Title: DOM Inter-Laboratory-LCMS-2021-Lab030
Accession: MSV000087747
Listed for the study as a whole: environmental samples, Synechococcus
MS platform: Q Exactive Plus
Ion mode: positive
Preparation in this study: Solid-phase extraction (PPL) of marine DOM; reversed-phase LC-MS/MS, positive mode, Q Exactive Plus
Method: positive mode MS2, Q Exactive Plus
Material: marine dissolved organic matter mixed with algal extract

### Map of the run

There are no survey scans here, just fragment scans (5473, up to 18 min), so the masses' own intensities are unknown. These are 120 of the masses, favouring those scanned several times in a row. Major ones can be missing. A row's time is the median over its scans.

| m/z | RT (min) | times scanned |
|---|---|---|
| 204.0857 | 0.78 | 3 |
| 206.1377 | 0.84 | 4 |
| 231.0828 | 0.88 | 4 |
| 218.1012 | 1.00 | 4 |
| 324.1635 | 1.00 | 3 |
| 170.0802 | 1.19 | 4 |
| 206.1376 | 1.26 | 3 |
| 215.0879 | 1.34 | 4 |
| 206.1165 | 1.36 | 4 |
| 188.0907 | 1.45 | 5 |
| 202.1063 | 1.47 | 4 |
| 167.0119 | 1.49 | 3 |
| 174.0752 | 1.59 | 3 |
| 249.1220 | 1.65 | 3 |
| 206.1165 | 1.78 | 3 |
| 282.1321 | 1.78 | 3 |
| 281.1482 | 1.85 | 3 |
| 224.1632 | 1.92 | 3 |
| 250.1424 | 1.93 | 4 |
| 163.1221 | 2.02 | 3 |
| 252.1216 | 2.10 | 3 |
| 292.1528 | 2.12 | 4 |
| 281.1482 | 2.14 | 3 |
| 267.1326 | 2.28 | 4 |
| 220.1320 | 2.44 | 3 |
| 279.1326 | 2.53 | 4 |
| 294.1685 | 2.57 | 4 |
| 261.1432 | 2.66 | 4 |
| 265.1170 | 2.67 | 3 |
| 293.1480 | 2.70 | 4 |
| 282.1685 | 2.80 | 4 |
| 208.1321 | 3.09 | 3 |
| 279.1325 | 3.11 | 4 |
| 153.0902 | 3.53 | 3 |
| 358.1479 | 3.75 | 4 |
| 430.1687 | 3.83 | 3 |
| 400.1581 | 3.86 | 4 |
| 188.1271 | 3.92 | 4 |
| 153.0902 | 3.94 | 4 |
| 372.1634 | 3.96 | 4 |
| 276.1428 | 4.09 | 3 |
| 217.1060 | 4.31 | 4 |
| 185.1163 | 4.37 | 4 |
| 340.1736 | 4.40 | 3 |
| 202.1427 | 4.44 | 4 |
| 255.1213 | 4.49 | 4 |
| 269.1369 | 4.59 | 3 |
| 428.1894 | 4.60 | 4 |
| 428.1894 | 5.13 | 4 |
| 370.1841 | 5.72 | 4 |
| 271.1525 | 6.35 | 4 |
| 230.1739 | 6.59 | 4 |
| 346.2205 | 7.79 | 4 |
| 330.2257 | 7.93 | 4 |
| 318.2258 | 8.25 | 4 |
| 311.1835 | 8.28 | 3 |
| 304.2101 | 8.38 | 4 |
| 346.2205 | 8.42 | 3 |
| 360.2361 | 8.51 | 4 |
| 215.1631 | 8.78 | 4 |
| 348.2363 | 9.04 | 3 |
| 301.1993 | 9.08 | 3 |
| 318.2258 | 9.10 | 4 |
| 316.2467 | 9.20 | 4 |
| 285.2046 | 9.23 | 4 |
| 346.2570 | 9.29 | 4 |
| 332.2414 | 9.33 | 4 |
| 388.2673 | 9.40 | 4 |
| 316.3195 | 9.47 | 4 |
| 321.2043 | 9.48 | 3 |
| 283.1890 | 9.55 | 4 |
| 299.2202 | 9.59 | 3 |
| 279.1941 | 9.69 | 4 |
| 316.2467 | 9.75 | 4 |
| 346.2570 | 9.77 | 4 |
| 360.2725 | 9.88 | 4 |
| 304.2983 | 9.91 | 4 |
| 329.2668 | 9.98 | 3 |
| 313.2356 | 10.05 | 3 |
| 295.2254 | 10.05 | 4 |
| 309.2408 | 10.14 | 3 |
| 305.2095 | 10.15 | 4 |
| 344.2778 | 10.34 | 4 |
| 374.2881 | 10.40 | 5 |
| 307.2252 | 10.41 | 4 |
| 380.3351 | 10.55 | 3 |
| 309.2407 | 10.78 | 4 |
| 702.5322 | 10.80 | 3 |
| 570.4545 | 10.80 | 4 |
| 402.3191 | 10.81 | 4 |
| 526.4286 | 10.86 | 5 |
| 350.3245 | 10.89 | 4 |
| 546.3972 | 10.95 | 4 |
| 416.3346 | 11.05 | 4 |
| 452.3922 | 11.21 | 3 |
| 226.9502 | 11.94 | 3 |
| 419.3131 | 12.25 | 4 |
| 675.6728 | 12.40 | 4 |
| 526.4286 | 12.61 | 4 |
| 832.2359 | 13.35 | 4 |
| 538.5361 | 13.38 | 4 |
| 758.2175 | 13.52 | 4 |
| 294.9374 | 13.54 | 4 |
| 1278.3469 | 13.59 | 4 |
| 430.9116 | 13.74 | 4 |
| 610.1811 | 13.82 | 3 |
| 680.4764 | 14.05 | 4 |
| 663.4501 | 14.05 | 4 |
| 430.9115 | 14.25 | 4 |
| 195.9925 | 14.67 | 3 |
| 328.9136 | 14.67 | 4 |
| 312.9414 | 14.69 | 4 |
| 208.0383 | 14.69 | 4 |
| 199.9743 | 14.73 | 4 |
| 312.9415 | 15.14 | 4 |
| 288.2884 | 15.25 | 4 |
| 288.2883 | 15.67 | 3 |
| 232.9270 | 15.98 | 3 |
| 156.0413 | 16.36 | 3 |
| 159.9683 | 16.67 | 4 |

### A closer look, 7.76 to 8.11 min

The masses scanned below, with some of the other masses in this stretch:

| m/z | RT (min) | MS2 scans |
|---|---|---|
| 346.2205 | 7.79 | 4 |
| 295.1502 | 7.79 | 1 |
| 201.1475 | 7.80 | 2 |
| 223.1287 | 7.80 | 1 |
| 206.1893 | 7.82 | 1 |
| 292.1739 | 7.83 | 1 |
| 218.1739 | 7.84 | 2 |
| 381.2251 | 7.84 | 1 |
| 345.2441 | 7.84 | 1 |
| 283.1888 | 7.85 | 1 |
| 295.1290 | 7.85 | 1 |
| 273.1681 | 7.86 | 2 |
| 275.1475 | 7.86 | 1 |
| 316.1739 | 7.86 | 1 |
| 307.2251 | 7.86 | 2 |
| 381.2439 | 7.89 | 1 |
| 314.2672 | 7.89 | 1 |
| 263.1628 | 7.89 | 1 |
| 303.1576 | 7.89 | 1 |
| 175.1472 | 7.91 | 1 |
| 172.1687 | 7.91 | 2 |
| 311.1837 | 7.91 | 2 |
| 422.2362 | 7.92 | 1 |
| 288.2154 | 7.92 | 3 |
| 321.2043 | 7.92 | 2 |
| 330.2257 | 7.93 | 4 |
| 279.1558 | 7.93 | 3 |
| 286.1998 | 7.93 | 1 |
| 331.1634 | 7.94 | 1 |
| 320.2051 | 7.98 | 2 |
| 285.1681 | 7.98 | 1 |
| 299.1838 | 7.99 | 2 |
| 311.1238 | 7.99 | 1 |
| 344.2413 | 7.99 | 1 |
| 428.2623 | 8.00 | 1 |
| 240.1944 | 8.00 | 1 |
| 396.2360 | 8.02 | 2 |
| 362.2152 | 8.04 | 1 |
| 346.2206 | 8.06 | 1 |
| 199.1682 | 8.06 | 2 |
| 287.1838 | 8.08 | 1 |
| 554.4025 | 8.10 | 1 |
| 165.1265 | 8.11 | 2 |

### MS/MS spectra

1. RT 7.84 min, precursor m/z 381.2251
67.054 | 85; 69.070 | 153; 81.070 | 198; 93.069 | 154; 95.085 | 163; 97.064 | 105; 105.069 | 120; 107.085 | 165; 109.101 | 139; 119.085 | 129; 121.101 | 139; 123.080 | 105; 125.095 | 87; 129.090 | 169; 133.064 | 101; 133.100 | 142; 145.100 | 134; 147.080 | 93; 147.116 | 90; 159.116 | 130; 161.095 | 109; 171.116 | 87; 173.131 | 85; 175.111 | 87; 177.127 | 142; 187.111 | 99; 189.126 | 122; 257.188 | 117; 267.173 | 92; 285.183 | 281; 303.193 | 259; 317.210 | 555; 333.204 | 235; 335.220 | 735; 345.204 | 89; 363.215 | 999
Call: Composition C21H33O6+; not identified further.
Peaks:
  m/z 363.215 C21H31O5+ (H2O lost)
  m/z 345.204 C21H29O4+ (2 H2O lost)
  m/z 335.220 C20H31O4+ (CH2O2 lost)
  m/z 333.204 C20H29O4+ (CH4O2 lost)
  m/z 317.210 C20H29O3+ (CH2O2 + H2O lost)
  m/z 303.193 C19H27O3+ (C2H6O3 lost)
  m/z 285.183 C19H25O2+
  m/z 267.173 C19H23O+
  m/z 257.188 C18H25O+
  m/z 189.126 C13H17O+
  m/z 187.111 C13H15O+
  m/z 177.127 C12H17O+
  m/z 175.111 C12H15O+
  m/z 173.131 C13H17+
  m/z 171.116 C13H15+
  m/z 161.095 C11H13O+
  m/z 159.116 C12H15+
  m/z 147.116 C11H15+
  m/z 147.080 C10H11O+
  m/z 145.100 C11H13+
  m/z 133.100 C10H13+
  m/z 133.064 C9H9O+
  m/z 129.090 C7H13O2+
  m/z 125.095 C8H13O+
  m/z 123.080 C8H11O+
  m/z 121.101 C9H13+
  m/z 119.085 C9H11+
  m/z 109.101 C8H13+
  m/z 107.085 C8H11+
  m/z 105.069 C8H9+
  m/z 97.064 C6H9O+
  m/z 95.085 C7H11+
  m/z 93.069 C7H9+
  m/z 81.070 C6H9+
  m/z 69.070 C5H9+
  m/z 67.054 C5H7+

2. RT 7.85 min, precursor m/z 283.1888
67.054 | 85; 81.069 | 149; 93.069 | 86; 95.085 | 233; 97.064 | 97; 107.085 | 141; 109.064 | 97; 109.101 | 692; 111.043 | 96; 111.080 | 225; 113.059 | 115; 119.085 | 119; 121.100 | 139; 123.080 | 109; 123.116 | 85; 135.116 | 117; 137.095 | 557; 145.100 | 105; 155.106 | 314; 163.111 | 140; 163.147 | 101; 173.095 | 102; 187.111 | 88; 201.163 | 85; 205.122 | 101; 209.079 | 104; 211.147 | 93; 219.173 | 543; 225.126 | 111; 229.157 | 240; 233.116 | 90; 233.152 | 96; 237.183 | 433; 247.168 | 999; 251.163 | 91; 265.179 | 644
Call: Composition C16H27O4+; not identified further.
Peaks:
  m/z 265.179 C16H25O3+ (H2O lost)
  m/z 251.163 C15H23O3+ (CH4O lost)
  m/z 247.168 C16H23O2+ (2 H2O lost)
  m/z 237.183 C15H25O2+ (CH2O2 lost)
  m/z 233.152 C15H21O2+
  m/z 229.157 C16H21O+ (3 H2O lost)
  m/z 219.173 C15H23O+ (CH2O2 + H2O lost)
  m/z 211.147 C16H19+
  m/z 205.122 C13H17O2+
  m/z 201.163 C15H21+
  m/z 187.111 C13H15O+
  m/z 163.147 C12H19+
  m/z 163.111 C11H15O+
  m/z 155.106 C9H15O2+
  m/z 145.100 C11H13+
  m/z 137.095 C9H13O+
  m/z 135.116 C10H15+
  m/z 123.116 C9H15+
  m/z 123.080 C8H11O+
  m/z 121.100 C9H13+
  m/z 119.085 C9H11+
  m/z 113.059 C6H9O2+
  m/z 111.080 C7H11O+
  m/z 111.043 C6H7O2+
  m/z 109.101 C8H13+
  m/z 109.064 C7H9O+
  m/z 107.085 C8H11+
  m/z 97.064 C6H9O+
  m/z 95.085 C7H11+
  m/z 93.069 C7H9+
  m/z 81.069 C6H9+
  m/z 67.054 C5H7+

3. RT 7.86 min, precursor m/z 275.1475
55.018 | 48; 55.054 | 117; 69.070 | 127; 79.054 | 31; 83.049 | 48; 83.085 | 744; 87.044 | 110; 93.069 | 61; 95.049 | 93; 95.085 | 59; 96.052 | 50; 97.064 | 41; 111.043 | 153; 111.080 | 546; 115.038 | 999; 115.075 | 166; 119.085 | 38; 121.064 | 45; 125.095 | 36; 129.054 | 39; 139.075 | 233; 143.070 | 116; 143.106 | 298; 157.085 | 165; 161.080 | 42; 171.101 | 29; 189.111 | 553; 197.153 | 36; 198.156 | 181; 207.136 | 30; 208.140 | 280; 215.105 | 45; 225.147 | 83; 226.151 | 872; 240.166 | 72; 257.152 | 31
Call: Composition C13H23O6+; not identified further. Another ion of the same compound would help confirm this.
Peaks:
  m/z 189.111 C9H17O4+ (C4H6O2 lost)
  m/z 161.080 C7H13O4+
  m/z 157.085 C8H13O3+
  m/z 143.106 C8H15O2+
  m/z 143.070 C7H11O3+
  m/z 139.075 C8H11O2+
  m/z 121.064 C8H9O+
  m/z 115.075 C6H11O2+
  m/z 115.038 C5H7O3+
  m/z 111.080 C7H11O+
  m/z 111.043 C6H7O2+
  m/z 97.064 C6H9O+
  m/z 95.085 C7H11+
  m/z 95.049 C6H7O+
  m/z 93.069 C7H9+
  m/z 87.044 C4H7O2+
  m/z 83.085 C6H11+
  m/z 83.049 C5H7O+
  m/z 69.070 C5H9+
  m/z 55.054 C4H7+
  m/z 55.018 C3H3O+

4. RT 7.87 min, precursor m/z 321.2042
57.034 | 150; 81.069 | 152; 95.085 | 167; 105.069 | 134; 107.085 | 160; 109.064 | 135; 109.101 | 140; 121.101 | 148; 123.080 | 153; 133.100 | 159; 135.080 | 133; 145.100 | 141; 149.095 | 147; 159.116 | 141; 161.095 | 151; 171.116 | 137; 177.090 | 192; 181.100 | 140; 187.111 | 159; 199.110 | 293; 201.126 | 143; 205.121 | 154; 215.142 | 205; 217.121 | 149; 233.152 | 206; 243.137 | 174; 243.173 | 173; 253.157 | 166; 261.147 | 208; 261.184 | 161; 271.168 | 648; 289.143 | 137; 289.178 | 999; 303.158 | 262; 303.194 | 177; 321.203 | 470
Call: Composition C19H29O4+; not identified further. Likely class: Fatty Acyls.
Peaks:
  m/z 321.203 precursor
  m/z 303.194 C19H27O3+ (H2O lost)
  m/z 289.178 C18H25O3+ (CH4O lost)
  m/z 271.168 C18H23O2+
  m/z 261.184 C17H25O2+ (C2H4O2 lost)
  m/z 261.147 C16H21O3+ (C3H8O lost)
  m/z 253.157 C18H21O+
  m/z 243.173 C17H23O+ (C2H6O3 lost)
  m/z 243.137 C16H19O2+
  m/z 233.152 C15H21O2+ (C4H8O2 lost)
  m/z 217.121 C14H17O2+
  m/z 215.142 C15H19O+
  m/z 205.121 C13H17O2+
  m/z 201.126 C14H17O+
  m/z 187.111 C13H15O+
  m/z 177.090 C11H13O2+
  m/z 171.116 C13H15+
  m/z 161.095 C11H13O+
  m/z 159.116 C12H15+
  m/z 149.095 C10H13O+
  m/z 145.100 C11H13+
  m/z 135.080 C9H11O+
  m/z 133.100 C10H13+
  m/z 123.080 C8H11O+
  m/z 121.101 C9H13+
  m/z 109.101 C8H13+
  m/z 109.064 C7H9O+
  m/z 107.085 C8H11+
  m/z 105.069 C8H9+
  m/z 95.085 C7H11+
  m/z 81.069 C6H9+
  m/z 57.034 C3H5O+

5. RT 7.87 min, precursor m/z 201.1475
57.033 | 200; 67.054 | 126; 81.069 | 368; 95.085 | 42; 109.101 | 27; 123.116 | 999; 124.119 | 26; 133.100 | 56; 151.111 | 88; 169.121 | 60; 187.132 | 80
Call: Likely formula C11H20O3 ([M+H]+, ion C11H21O3+).
Peaks:
  m/z 187.132 C10H19O3+ (CH2 lost)
  m/z 169.121 C10H17O2+ (CH4O lost)
  m/z 151.111 C10H15O+
  m/z 133.100 C10H13+
  m/z 123.116 C9H15+ (C2H6O3 lost)
  m/z 95.085 C7H11+
  m/z 81.069 C6H9+
  m/z 67.054 C5H7+
  m/z 57.033 C3H5O+

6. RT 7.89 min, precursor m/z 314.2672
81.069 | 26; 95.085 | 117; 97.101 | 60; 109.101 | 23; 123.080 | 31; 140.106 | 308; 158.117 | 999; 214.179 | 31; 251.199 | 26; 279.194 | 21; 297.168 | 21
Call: Composition C18H36NO3+; not identified further.
Peaks:
  m/z 158.117 C8H16NO2+
  m/z 140.106 C8H14NO+
  m/z 97.101 C7H13+
  m/z 95.085 C7H11+

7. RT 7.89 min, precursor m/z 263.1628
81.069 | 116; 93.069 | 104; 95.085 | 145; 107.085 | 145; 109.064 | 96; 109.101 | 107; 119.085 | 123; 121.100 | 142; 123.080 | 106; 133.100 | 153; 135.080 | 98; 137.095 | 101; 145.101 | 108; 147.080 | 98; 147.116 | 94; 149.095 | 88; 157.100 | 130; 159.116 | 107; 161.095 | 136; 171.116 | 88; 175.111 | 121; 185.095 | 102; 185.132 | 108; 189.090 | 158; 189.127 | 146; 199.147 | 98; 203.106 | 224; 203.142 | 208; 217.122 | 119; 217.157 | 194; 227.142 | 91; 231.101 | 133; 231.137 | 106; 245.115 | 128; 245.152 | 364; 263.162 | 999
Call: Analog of Damsin (C=C1C(=O)OC2C1CCC(C)C1CCC(=O)C12C); mass difference +14.0157, +CH2. Likely C16H22O3, observed as [M+H]+. The scaffold is a hypothesis.
Peaks:
  m/z 263.162 precursor
  m/z 245.152 C16H21O2+ (H2O lost)
  m/z 231.137 C15H19O2+ (CH4O lost)
  m/z 227.142 C16H19O+ (2 H2O lost)
  m/z 217.157 C15H21O+ (CH2O2 lost)
  m/z 203.142 C14H19O+ (C2H4O2 lost)
  m/z 203.106 C13H15O2+ (C3H8O lost)
  m/z 199.147 C15H19+ (CH2O2 + H2O lost)
  m/z 189.127 C13H17O+ (C3H6O2 lost)
  m/z 189.090 C12H13O2+ (C4H10O lost)
  m/z 185.132 C14H17+ (C2H6O3 lost)
  m/z 185.095 C13H13O+
  m/z 175.111 C12H15O+ (C4H8O2 lost)
  m/z 171.116 C13H15+ (C3H8O3 lost)
  m/z 161.095 C11H13O+
  m/z 159.116 C12H15+
  m/z 157.100 C12H13+
  m/z 149.095 C10H13O+
  m/z 147.116 C11H15+
  m/z 147.080 C10H11O+
  m/z 145.101 C11H13+
  m/z 137.095 C9H13O+
  m/z 135.080 C9H11O+
  m/z 133.100 C10H13+
  m/z 123.080 C8H11O+
  m/z 121.100 C9H13+
  m/z 119.085 C9H11+
  m/z 109.101 C8H13+
  m/z 109.064 C7H9O+
  m/z 107.085 C8H11+
  m/z 95.085 C7H11+
  m/z 93.069 C7H9+
  m/z 81.069 C6H9+

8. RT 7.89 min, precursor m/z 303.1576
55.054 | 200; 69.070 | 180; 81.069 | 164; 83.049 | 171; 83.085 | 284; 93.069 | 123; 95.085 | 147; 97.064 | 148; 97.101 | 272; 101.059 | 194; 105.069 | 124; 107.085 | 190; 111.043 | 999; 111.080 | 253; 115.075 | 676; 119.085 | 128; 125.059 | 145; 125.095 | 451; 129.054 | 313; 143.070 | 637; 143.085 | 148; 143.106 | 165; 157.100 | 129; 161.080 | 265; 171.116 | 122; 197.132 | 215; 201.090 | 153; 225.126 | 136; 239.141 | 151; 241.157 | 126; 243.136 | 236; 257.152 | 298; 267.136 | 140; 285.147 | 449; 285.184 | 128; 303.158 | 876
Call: Composition C18H23O4+; not identified further.
Peaks:
  m/z 303.158 precursor
  m/z 285.147 C18H21O3+ (H2O lost)
  m/z 267.136 C18H19O2+ (2 H2O lost)
  m/z 257.152 C17H21O2+ (CH2O2 lost)
  m/z 243.136 C16H19O2+ (C2H4O2 lost)
  m/z 241.157 C17H21O+ (CH2O3 lost)
  m/z 239.141 C17H19O+ (CH2O2 + H2O lost)
  m/z 225.126 C16H17O+ (C2H6O3 lost)
  m/z 201.090 C13H13O2+
  m/z 197.132 C15H17+
  m/z 171.116 C13H15+
  m/z 161.080 C7H13O4+
  m/z 157.100 C12H13+
  m/z 143.106 C8H15O2+
  m/z 143.085 C11H11+
  m/z 143.070 C7H11O3+
  m/z 129.054 C6H9O3+
  m/z 125.095 C8H13O+
  m/z 125.059 C7H9O2+
  m/z 119.085 C9H11+
  m/z 115.075 C6H11O2+
  m/z 111.080 C7H11O+
  m/z 111.043 C6H7O2+
  m/z 107.085 C8H11+
  m/z 105.069 C8H9+
  m/z 101.059 C5H9O2+
  m/z 97.101 C7H13+
  m/z 97.064 C6H9O+
  m/z 95.085 C7H11+
  m/z 93.069 C7H9+
  m/z 83.085 C6H11+
  m/z 83.049 C5H7O+
  m/z 81.069 C6H9+
  m/z 69.070 C5H9+
  m/z 55.054 C4H7+

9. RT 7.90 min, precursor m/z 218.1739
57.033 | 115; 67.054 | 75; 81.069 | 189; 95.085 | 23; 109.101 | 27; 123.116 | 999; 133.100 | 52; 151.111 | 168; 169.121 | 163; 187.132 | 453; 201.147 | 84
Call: Elutes with scan 5, and together they fit one molecule, C11H20O3, as [M+H]+ there and [M+NH4]+ here. So this ion is probably C11H24NO3+.
Peaks:
  m/z 201.147 C11H21O3+ (NH3 lost)
  m/z 187.132 C10H19O3+ (CH5N lost)
  m/z 169.121 C10H17O2+
  m/z 151.111 C10H15O+
  m/z 133.100 C10H13+
  m/z 123.116 C9H15+
  m/z 81.069 C6H9+
  m/z 67.054 C5H7+
  m/z 57.033 C3H5O+

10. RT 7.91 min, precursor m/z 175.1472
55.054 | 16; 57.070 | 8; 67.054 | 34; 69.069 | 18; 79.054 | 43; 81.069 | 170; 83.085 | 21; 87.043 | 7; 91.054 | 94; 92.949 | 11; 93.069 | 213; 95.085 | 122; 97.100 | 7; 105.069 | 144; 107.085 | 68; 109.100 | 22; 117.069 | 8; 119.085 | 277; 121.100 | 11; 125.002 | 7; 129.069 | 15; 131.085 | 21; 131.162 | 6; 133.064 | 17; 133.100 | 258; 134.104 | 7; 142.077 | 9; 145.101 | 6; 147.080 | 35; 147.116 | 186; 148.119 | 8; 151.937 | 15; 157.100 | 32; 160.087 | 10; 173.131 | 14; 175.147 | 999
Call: Composition C13H19+; not identified further. May be an in-source fragment.
Peaks:
  m/z 175.147 precursor
  m/z 147.116 C11H15+ (C2H4 lost)
  m/z 133.100 C10H13+ (C3H6 lost)
  m/z 131.085 C10H11+ (C3H8 lost)
  m/z 119.085 C9H11+ (C4H8 lost)
  m/z 109.100 C8H13+ (C5H6 lost)
  m/z 107.085 C8H11+ (C5H8 lost)
  m/z 105.069 C8H9+ (C5H10 lost)
  m/z 95.085 C7H11+ (C6H8 lost)
  m/z 93.069 C7H9+ (C6H10 lost)
  m/z 91.054 C7H7+ (C6H12 lost)
  m/z 83.085 C6H11+ (C7H8 lost)
  m/z 81.069 C6H9+ (C7H10 lost)
  m/z 79.054 C6H7+ (C7H12 lost)
  m/z 69.069 C5H9+
  m/z 67.054 C5H7+
  m/z 55.054 C4H7+

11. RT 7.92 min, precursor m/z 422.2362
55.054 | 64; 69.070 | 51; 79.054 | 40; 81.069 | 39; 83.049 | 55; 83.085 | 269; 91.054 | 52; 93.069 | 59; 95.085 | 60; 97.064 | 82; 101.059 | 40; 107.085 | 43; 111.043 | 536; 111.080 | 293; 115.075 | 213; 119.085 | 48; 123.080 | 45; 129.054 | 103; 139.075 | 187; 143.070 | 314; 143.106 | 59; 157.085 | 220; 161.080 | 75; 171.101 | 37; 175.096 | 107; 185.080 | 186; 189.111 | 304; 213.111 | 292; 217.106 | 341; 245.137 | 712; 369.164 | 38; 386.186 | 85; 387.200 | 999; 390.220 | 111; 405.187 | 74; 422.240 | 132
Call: Likely formula C19H32O9 ([M+NH4]+, ion C19H36NO9+).
Peaks:
  m/z 422.240 precursor
  m/z 387.200 C19H31O8+ (H2O + NH3 lost)
  m/z 245.137 C12H21O5+
  m/z 217.106 C10H17O5+
  m/z 213.111 C11H17O4+
  m/z 189.111 C9H17O4+
  m/z 185.080 C9H13O4+
  m/z 175.096 C8H15O4+
  m/z 161.080 C7H13O4+
  m/z 157.085 C8H13O3+
  m/z 143.106 C8H15O2+
  m/z 143.070 C7H11O3+
  m/z 139.075 C8H11O2+
  m/z 129.054 C6H9O3+
  m/z 123.080 C8H11O+
  m/z 119.085 C9H11+
  m/z 115.075 C6H11O2+
  m/z 111.080 C7H11O+
  m/z 111.043 C6H7O2+
  m/z 107.085 C8H11+
  m/z 97.064 C6H9O+
  m/z 95.085 C7H11+
  m/z 93.069 C7H9+
  m/z 91.054 C7H7+
  m/z 83.085 C6H11+
  m/z 83.049 C5H7O+
  m/z 79.054 C6H7+
  m/z 69.070 C5H9+
  m/z 55.054 C4H7+

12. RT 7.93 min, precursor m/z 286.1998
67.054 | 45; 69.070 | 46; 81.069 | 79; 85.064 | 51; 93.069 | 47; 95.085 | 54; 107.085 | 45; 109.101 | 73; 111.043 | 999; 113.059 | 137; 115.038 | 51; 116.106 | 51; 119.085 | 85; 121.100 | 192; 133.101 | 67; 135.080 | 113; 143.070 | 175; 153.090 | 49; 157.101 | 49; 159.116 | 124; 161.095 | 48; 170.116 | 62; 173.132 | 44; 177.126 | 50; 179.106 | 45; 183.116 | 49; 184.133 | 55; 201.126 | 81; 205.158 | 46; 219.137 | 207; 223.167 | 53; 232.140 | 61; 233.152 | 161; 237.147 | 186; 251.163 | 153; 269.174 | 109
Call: Composition C15H28NO4+; not identified further.
Peaks:
  m/z 269.174 C15H25O4+ (NH3 lost)
  m/z 251.163 C15H23O3+ (H2O + NH3 lost)
  m/z 237.147 C14H21O3+
  m/z 233.152 C15H21O2+ (2 H2O + NH3 lost)
  m/z 223.167 C14H23O2+ (CH5NO2 lost)
  m/z 219.137 C14H19O2+
  m/z 205.158 C14H21O+
  m/z 201.126 C14H17O+
  m/z 184.133 C10H18NO2+
  m/z 183.116 C14H15+
  m/z 177.126 C12H17O+
  m/z 173.132 C13H17+
  m/z 170.116 C9H16NO2+
  m/z 159.116 C12H15+
  m/z 157.101 C12H13+
  m/z 153.090 C9H13O2+
  m/z 143.070 C7H11O3+
  m/z 135.080 C9H11O+
  m/z 133.101 C10H13+
  m/z 121.100 C9H13+
  m/z 119.085 C9H11+
  m/z 115.038 C5H7O3+
  m/z 113.059 C6H9O2+
  m/z 111.043 C6H7O2+
  m/z 109.101 C8H13+
  m/z 107.085 C8H11+
  m/z 95.085 C7H11+
  m/z 93.069 C7H9+
  m/z 85.064 C5H9O+
  m/z 81.069 C6H9+
  m/z 69.070 C5H9+
  m/z 67.054 C5H7+

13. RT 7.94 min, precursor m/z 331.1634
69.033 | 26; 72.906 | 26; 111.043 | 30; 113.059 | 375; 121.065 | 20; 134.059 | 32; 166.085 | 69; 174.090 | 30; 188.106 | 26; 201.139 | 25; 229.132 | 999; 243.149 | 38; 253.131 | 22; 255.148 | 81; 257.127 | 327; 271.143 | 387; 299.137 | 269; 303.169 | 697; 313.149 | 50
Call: Likely formula C18H22N2O4 ([M+H]+, ion C18H23N2O4+).
Peaks:
  m/z 303.169 C17H23N2O3+ (CO lost)
  m/z 299.137 C17H19N2O3+ (CH4O lost)
  m/z 271.143 C16H19N2O2+ (C2H4O2 lost)
  m/z 257.127 C15H17N2O2+ (C3H6O2 lost)
  m/z 255.148 C16H19N2O+ (C2H4O3 lost)
  m/z 229.132 C14H17N2O+
  m/z 166.085 C9H12NO2+
  m/z 113.059 C6H9O2+

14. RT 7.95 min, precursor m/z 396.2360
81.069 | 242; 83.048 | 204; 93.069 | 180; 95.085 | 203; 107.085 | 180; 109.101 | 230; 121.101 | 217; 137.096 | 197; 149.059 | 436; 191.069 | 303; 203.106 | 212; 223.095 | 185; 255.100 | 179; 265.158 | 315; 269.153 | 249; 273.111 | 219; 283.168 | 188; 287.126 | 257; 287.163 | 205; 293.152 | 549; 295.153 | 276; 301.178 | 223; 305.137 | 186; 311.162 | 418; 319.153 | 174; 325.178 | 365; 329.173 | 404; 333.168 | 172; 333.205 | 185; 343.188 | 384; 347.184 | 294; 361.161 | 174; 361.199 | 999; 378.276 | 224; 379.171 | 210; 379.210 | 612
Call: Likely formula C21H30O6 ([M+NH4]+, ion C21H34NO6+).
Peaks:
  m/z 379.210 C21H31O6+ (NH3 lost)
  m/z 361.199 C21H29O5+ (H2O + NH3 lost)
  m/z 347.184 C20H27O5+
  m/z 343.188 C21H27O4+ (2 H2O + NH3 lost)
  m/z 333.205 C20H29O4+ (CH5NO2 lost)
  m/z 333.168 C19H25O5+
  m/z 329.173 C20H25O4+
  m/z 325.178 C21H25O3+
  m/z 311.162 C20H23O3+
  m/z 301.178 C19H25O3+
  m/z 295.153 C16H23O5+
  m/z 293.152 C20H21O2+
  m/z 287.163 C18H23O3+
  m/z 283.168 C19H23O2+
  m/z 269.153 C18H21O2+
  m/z 265.158 C19H21O+
  m/z 223.095 C12H15O4+
  m/z 203.106 C13H15O2+
  m/z 191.069 C11H11O3+
  m/z 149.059 C9H9O2+
  m/z 137.096 C9H13O+
  m/z 121.101 C9H13+
  m/z 109.101 C8H13+
  m/z 107.085 C8H11+
  m/z 95.085 C7H11+
  m/z 93.069 C7H9+
  m/z 83.048 C5H7O+
  m/z 81.069 C6H9+

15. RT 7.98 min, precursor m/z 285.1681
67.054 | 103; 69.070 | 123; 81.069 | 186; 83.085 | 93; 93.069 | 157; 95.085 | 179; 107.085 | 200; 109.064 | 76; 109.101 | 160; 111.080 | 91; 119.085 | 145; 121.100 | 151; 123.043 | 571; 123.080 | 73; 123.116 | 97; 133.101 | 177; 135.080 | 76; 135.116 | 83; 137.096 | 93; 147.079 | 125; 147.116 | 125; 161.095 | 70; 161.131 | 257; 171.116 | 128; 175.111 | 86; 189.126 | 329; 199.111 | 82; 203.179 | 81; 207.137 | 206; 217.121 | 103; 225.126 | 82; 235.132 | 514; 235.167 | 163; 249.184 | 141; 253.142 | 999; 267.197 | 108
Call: Likely formula C15H24O5 ([M+H]+, ion C15H25O5+).
Peaks:
  m/z 253.142 C14H21O4+ (CH4O lost)
  m/z 235.132 C14H19O3+
  m/z 217.121 C14H17O2+
  m/z 207.137 C13H19O2+ (C2H6O3 lost)
  m/z 199.111 C14H15O+
  m/z 189.126 C13H17O+
  m/z 175.111 C12H15O+
  m/z 171.116 C13H15+
  m/z 161.131 C12H17+
  m/z 147.116 C11H15+
  m/z 147.079 C10H11O+
  m/z 137.096 C9H13O+
  m/z 135.116 C10H15+
  m/z 135.080 C9H11O+
  m/z 133.101 C10H13+
  m/z 123.116 C9H15+
  m/z 123.080 C8H11O+
  m/z 123.043 C7H7O2+
  m/z 121.100 C9H13+
  m/z 119.085 C9H11+
  m/z 111.080 C7H11O+
  m/z 109.101 C8H13+
  m/z 109.064 C7H9O+
  m/z 107.085 C8H11+
  m/z 95.085 C7H11+
  m/z 93.069 C7H9+
  m/z 83.085 C6H11+
  m/z 81.069 C6H9+
  m/z 69.070 C5H9+
  m/z 67.054 C5H7+

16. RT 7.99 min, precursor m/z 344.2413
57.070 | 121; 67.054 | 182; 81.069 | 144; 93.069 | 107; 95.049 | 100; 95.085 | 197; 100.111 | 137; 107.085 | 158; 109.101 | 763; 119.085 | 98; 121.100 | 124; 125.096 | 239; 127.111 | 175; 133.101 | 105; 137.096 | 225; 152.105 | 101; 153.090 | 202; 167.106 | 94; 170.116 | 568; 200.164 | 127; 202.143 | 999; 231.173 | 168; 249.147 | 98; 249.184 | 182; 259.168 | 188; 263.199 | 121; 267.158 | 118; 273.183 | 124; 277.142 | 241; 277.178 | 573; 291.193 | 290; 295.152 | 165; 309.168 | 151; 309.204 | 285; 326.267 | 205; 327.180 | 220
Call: Composition C18H34NO5+; not identified further.
Peaks:
  m/z 309.204 C18H29O4+ (H2O + NH3 lost)
  m/z 291.193 C18H27O3+ (2 H2O + NH3 lost)
  m/z 277.178 C17H25O3+
  m/z 273.183 C18H25O2+
  m/z 267.158 C15H23O4+
  m/z 263.199 C17H27O2+
  m/z 259.168 C17H23O2+
  m/z 249.184 C16H25O2+
  m/z 249.147 C15H21O3+
  m/z 231.173 C16H23O+
  m/z 202.143 C10H20NO3+
  m/z 200.164 C11H22NO2+
  m/z 170.116 C9H16NO2+
  m/z 167.106 C10H15O2+
  m/z 153.090 C9H13O2+
  m/z 152.105 C9H14NO+
  m/z 137.096 C9H13O+
  m/z 133.101 C10H13+
  m/z 127.111 C8H15O+
  m/z 125.096 C8H13O+
  m/z 121.100 C9H13+
  m/z 119.085 C9H11+
  m/z 109.101 C8H13+
  m/z 107.085 C8H11+
  m/z 95.085 C7H11+
  m/z 95.049 C6H7O+
  m/z 93.069 C7H9+
  m/z 81.069 C6H9+
  m/z 67.054 C5H7+
  m/z 57.070 C4H9+

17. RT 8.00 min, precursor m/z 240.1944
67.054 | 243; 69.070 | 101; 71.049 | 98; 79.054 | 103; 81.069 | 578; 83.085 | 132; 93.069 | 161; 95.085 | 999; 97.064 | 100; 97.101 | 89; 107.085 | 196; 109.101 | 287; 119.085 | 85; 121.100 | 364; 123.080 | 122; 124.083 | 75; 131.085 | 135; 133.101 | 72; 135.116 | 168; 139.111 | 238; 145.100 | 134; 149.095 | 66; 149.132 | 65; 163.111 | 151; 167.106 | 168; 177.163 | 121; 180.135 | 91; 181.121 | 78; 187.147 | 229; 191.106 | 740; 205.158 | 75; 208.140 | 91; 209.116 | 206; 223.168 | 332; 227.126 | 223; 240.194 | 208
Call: Composition C14H26NO2+; not identified further.
Peaks:
  m/z 240.194 precursor
  m/z 223.168 C14H23O2+ (NH3 lost)
  m/z 205.158 C14H21O+ (H2O + NH3 lost)
  m/z 187.147 C14H19+ (2 H2O + NH3 lost)
  m/z 181.121 C11H17O2+ (C3H9N lost)
  m/z 177.163 C13H21+ (CH5NO2 lost)
  m/z 167.106 C10H15O2+ (C4H11N lost)
  m/z 163.111 C11H15O+
  m/z 149.132 C11H17+ (C3H9NO2 lost)
  m/z 145.100 C11H13+
  m/z 139.111 C9H15O+
  m/z 135.116 C10H15+
  m/z 131.085 C10H11+
  m/z 123.080 C8H11O+
  m/z 121.100 C9H13+
  m/z 119.085 C9H11+
  m/z 109.101 C8H13+
  m/z 107.085 C8H11+
  m/z 97.101 C7H13+
  m/z 97.064 C6H9O+
  m/z 95.085 C7H11+
  m/z 93.069 C7H9+
  m/z 83.085 C6H11+
  m/z 81.069 C6H9+
  m/z 79.054 C6H7+
  m/z 71.049 C4H7O+
  m/z 69.070 C5H9+
  m/z 67.054 C5H7+

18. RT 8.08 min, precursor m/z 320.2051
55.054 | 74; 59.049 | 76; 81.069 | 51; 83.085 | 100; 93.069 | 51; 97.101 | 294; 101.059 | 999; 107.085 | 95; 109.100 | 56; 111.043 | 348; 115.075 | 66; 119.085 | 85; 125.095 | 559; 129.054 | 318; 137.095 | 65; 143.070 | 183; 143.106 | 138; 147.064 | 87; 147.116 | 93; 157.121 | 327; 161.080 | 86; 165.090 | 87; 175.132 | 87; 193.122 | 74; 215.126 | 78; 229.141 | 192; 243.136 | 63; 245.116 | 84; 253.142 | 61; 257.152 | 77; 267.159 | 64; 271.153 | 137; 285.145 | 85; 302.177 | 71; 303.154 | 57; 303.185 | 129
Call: Likely formula C15H26O6 ([M+NH4]+, ion C15H30NO6+).
Peaks:
  m/z 271.153 C14H23O5+
  m/z 253.142 C14H21O4+
  m/z 229.141 C12H21O4+ (C3H9NO2 lost)
  m/z 215.126 C11H19O4+
  m/z 193.122 C12H17O2+
  m/z 175.132 C9H19O3+
  m/z 165.090 C10H13O2+
  m/z 161.080 C7H13O4+
  m/z 157.121 C9H17O2+
  m/z 147.116 C11H15+
  m/z 147.064 C6H11O4+
  m/z 143.106 C8H15O2+
  m/z 143.070 C7H11O3+
  m/z 137.095 C9H13O+
  m/z 129.054 C6H9O3+
  m/z 125.095 C8H13O+
  m/z 119.085 C9H11+
  m/z 115.075 C6H11O2+
  m/z 111.043 C6H7O2+
  m/z 109.100 C8H13+
  m/z 107.085 C8H11+
  m/z 101.059 C5H9O2+
  m/z 97.101 C7H13+
  m/z 93.069 C7H9+
  m/z 83.085 C6H11+
  m/z 81.069 C6H9+
  m/z 59.049 C3H7O+
  m/z 55.054 C4H7+

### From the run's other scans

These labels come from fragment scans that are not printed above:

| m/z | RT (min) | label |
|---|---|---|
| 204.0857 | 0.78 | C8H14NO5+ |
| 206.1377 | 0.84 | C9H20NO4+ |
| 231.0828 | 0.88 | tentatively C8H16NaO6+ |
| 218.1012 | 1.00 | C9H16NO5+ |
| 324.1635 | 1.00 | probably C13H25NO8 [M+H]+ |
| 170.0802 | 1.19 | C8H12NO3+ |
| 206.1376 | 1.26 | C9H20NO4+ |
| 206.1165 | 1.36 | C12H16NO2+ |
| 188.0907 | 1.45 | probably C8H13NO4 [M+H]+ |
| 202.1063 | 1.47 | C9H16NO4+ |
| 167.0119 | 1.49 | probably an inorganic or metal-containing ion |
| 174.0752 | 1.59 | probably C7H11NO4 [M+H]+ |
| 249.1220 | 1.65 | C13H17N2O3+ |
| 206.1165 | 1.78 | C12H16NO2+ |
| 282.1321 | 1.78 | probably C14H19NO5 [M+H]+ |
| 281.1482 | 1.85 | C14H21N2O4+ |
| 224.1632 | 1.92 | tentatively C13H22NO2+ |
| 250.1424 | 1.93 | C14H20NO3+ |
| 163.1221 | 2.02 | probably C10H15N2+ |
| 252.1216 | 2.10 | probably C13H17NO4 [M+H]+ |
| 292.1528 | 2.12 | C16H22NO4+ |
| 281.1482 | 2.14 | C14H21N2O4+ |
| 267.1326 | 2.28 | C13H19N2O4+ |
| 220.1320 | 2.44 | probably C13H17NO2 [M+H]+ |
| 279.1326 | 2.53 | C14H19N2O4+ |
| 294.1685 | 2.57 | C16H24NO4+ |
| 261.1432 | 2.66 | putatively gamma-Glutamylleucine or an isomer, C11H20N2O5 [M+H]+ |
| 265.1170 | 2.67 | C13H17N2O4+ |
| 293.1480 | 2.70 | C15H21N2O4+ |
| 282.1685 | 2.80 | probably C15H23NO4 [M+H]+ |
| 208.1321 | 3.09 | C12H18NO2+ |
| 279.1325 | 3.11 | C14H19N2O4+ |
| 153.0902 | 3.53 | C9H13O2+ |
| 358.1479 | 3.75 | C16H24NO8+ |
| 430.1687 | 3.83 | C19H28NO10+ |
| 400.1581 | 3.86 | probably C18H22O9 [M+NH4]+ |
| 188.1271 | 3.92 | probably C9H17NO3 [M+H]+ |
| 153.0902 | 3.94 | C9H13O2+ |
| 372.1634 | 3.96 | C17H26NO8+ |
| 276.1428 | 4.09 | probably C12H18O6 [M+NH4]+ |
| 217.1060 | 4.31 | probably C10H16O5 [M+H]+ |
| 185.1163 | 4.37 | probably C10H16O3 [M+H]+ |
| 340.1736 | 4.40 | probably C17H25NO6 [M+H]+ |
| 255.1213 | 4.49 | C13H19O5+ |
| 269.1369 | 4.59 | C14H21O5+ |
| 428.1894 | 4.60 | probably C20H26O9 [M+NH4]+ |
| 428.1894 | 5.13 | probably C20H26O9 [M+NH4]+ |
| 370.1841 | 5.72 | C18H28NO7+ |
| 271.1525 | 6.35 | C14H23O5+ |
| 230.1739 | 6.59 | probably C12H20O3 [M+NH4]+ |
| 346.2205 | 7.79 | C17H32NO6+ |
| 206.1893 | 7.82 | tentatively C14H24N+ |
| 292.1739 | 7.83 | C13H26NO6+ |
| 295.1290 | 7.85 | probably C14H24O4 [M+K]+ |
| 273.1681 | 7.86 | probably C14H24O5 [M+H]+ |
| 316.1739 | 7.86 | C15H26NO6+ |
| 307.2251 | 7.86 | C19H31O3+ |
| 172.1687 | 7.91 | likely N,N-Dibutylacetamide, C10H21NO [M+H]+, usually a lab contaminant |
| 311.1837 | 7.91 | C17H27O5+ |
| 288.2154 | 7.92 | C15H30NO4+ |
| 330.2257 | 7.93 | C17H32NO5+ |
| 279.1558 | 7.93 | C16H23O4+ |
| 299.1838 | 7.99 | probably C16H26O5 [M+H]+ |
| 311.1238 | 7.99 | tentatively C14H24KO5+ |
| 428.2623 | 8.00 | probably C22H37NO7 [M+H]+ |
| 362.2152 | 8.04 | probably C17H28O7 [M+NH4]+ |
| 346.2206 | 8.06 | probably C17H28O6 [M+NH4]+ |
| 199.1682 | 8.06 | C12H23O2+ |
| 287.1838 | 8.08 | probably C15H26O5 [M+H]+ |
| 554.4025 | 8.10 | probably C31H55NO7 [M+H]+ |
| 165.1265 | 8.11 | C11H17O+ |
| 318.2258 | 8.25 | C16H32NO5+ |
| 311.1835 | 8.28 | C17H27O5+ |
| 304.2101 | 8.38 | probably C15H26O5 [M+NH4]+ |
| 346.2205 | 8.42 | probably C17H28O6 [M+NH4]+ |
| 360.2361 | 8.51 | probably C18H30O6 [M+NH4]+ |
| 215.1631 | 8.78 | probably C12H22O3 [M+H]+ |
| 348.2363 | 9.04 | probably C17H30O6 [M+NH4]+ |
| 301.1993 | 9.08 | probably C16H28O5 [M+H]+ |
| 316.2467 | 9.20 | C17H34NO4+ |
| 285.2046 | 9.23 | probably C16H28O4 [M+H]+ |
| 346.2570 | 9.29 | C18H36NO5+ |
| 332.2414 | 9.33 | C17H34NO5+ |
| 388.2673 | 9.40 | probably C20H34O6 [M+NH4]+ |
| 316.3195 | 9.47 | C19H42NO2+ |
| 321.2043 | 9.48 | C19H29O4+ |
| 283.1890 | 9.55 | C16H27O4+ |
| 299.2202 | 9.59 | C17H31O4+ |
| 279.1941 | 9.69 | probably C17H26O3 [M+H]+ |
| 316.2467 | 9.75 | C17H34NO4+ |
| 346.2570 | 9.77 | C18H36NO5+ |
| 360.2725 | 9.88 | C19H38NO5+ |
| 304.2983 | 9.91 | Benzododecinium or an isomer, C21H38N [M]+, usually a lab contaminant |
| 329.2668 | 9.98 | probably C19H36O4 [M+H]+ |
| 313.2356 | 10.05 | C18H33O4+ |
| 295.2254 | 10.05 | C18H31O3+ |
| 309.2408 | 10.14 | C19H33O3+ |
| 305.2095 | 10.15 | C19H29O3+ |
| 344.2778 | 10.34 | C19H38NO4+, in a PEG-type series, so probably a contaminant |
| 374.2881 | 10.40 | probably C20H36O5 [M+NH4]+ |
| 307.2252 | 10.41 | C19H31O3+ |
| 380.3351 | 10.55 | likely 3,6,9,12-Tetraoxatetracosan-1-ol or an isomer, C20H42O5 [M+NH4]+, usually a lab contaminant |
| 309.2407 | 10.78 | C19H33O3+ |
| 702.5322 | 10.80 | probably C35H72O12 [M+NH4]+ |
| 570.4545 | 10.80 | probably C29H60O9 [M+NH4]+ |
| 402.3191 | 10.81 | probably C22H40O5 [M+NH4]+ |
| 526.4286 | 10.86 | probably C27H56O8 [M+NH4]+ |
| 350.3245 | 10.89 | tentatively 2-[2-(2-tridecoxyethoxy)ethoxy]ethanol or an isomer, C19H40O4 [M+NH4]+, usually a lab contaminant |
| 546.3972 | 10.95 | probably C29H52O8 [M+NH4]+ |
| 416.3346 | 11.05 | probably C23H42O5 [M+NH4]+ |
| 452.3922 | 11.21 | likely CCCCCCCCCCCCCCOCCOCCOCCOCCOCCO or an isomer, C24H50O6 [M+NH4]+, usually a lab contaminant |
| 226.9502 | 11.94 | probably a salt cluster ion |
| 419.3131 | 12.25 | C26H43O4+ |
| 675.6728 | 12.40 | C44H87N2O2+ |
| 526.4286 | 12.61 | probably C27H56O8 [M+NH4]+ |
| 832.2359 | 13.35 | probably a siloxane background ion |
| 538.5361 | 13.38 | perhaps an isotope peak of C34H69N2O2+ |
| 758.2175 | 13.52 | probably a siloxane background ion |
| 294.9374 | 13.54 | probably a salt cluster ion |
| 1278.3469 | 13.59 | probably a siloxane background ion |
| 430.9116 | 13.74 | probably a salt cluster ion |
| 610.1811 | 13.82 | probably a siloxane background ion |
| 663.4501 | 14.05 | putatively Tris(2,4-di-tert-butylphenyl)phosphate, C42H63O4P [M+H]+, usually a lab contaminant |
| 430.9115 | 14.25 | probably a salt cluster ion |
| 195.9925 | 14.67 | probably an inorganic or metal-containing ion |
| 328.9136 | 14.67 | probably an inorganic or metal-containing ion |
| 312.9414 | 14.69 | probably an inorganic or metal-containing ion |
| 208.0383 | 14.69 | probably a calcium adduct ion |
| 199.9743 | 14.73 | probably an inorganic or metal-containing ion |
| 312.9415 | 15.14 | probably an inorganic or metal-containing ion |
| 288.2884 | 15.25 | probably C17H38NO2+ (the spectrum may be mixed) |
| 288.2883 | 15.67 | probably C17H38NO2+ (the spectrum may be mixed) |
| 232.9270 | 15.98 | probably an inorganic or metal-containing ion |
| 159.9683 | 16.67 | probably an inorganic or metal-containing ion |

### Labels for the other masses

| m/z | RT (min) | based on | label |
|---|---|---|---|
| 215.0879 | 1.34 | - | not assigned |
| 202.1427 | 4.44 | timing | probably [M+NH4]+ of the molecule that gives 185.1163 (C10H16O3) |
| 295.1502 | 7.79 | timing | probably [M+Na]+ of the molecule that gives 273.1681 (C14H24O5) |
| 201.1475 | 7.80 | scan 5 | probably C11H20O3 [M+H]+ |
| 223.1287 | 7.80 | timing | probably [M+Na]+ of the molecule that gives 201.1475 (C11H20O3) |
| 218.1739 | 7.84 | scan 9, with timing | probably [M+NH4]+ of the molecule that gives 201.1475 (C11H20O3) |
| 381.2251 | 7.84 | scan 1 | C21H33O6+ |
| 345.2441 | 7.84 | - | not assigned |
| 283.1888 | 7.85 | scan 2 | C16H27O4+ |
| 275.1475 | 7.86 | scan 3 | probably C13H23O6+ |
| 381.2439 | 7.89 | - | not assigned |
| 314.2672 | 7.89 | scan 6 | C18H36NO3+ |
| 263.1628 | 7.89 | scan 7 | probably C16H22O3 [M+H]+ |
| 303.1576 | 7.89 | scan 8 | C18H23O4+ |
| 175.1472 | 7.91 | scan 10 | C13H19+ |
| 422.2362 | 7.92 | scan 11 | probably C19H32O9 [M+NH4]+ |
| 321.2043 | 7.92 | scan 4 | C19H29O4+ |
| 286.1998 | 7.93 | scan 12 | C15H28NO4+ |
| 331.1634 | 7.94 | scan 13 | probably C18H22N2O4 [M+H]+ |
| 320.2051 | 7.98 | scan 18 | probably C15H26O6 [M+NH4]+ |
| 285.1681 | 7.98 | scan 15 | probably C15H24O5 [M+H]+ |
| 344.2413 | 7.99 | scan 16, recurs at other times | C18H34NO5+ (perhaps background, or a peak's tail) |
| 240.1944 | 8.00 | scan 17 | C14H26NO2+ |
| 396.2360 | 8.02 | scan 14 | probably C21H30O6 [M+NH4]+ |
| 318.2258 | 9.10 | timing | probably [M+NH4]+ of the molecule that gives 301.1993 (C16H28O5) |
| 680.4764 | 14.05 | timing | probably [M+NH4]+ of the molecule that gives 663.4501 (putatively Tris(2,4-di-tert-butylphenyl)phosphate), usually a lab contaminant |
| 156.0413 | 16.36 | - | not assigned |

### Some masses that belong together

- At 4.37 min, 2 masses probably come from one molecule, C10H16O3: 185.1163 [M+H]+ and 202.1427 [M+NH4]+.
- At 7.80 min, 3 masses probably come from one molecule, C11H20O3: 201.1475 [M+H]+, 223.1287 [M+Na]+ and 218.1739 [M+NH4]+.
- At 7.86 min, 2 masses probably come from one molecule, C14H24O5: 273.1681 [M+H]+ and 295.1502 [M+Na]+.
- At 9.08 min, 2 masses probably come from one molecule, C16H28O5: 301.1993 [M+H]+ and 318.2258 [M+NH4]+.
- At 14.05 min, 2 masses probably come from one molecule, putatively Tris(2,4-di-tert-butylphenyl)phosphate (C42H63O4P), usually a lab contaminant: 663.4501 [M+H]+ and 680.4764 [M+NH4]+.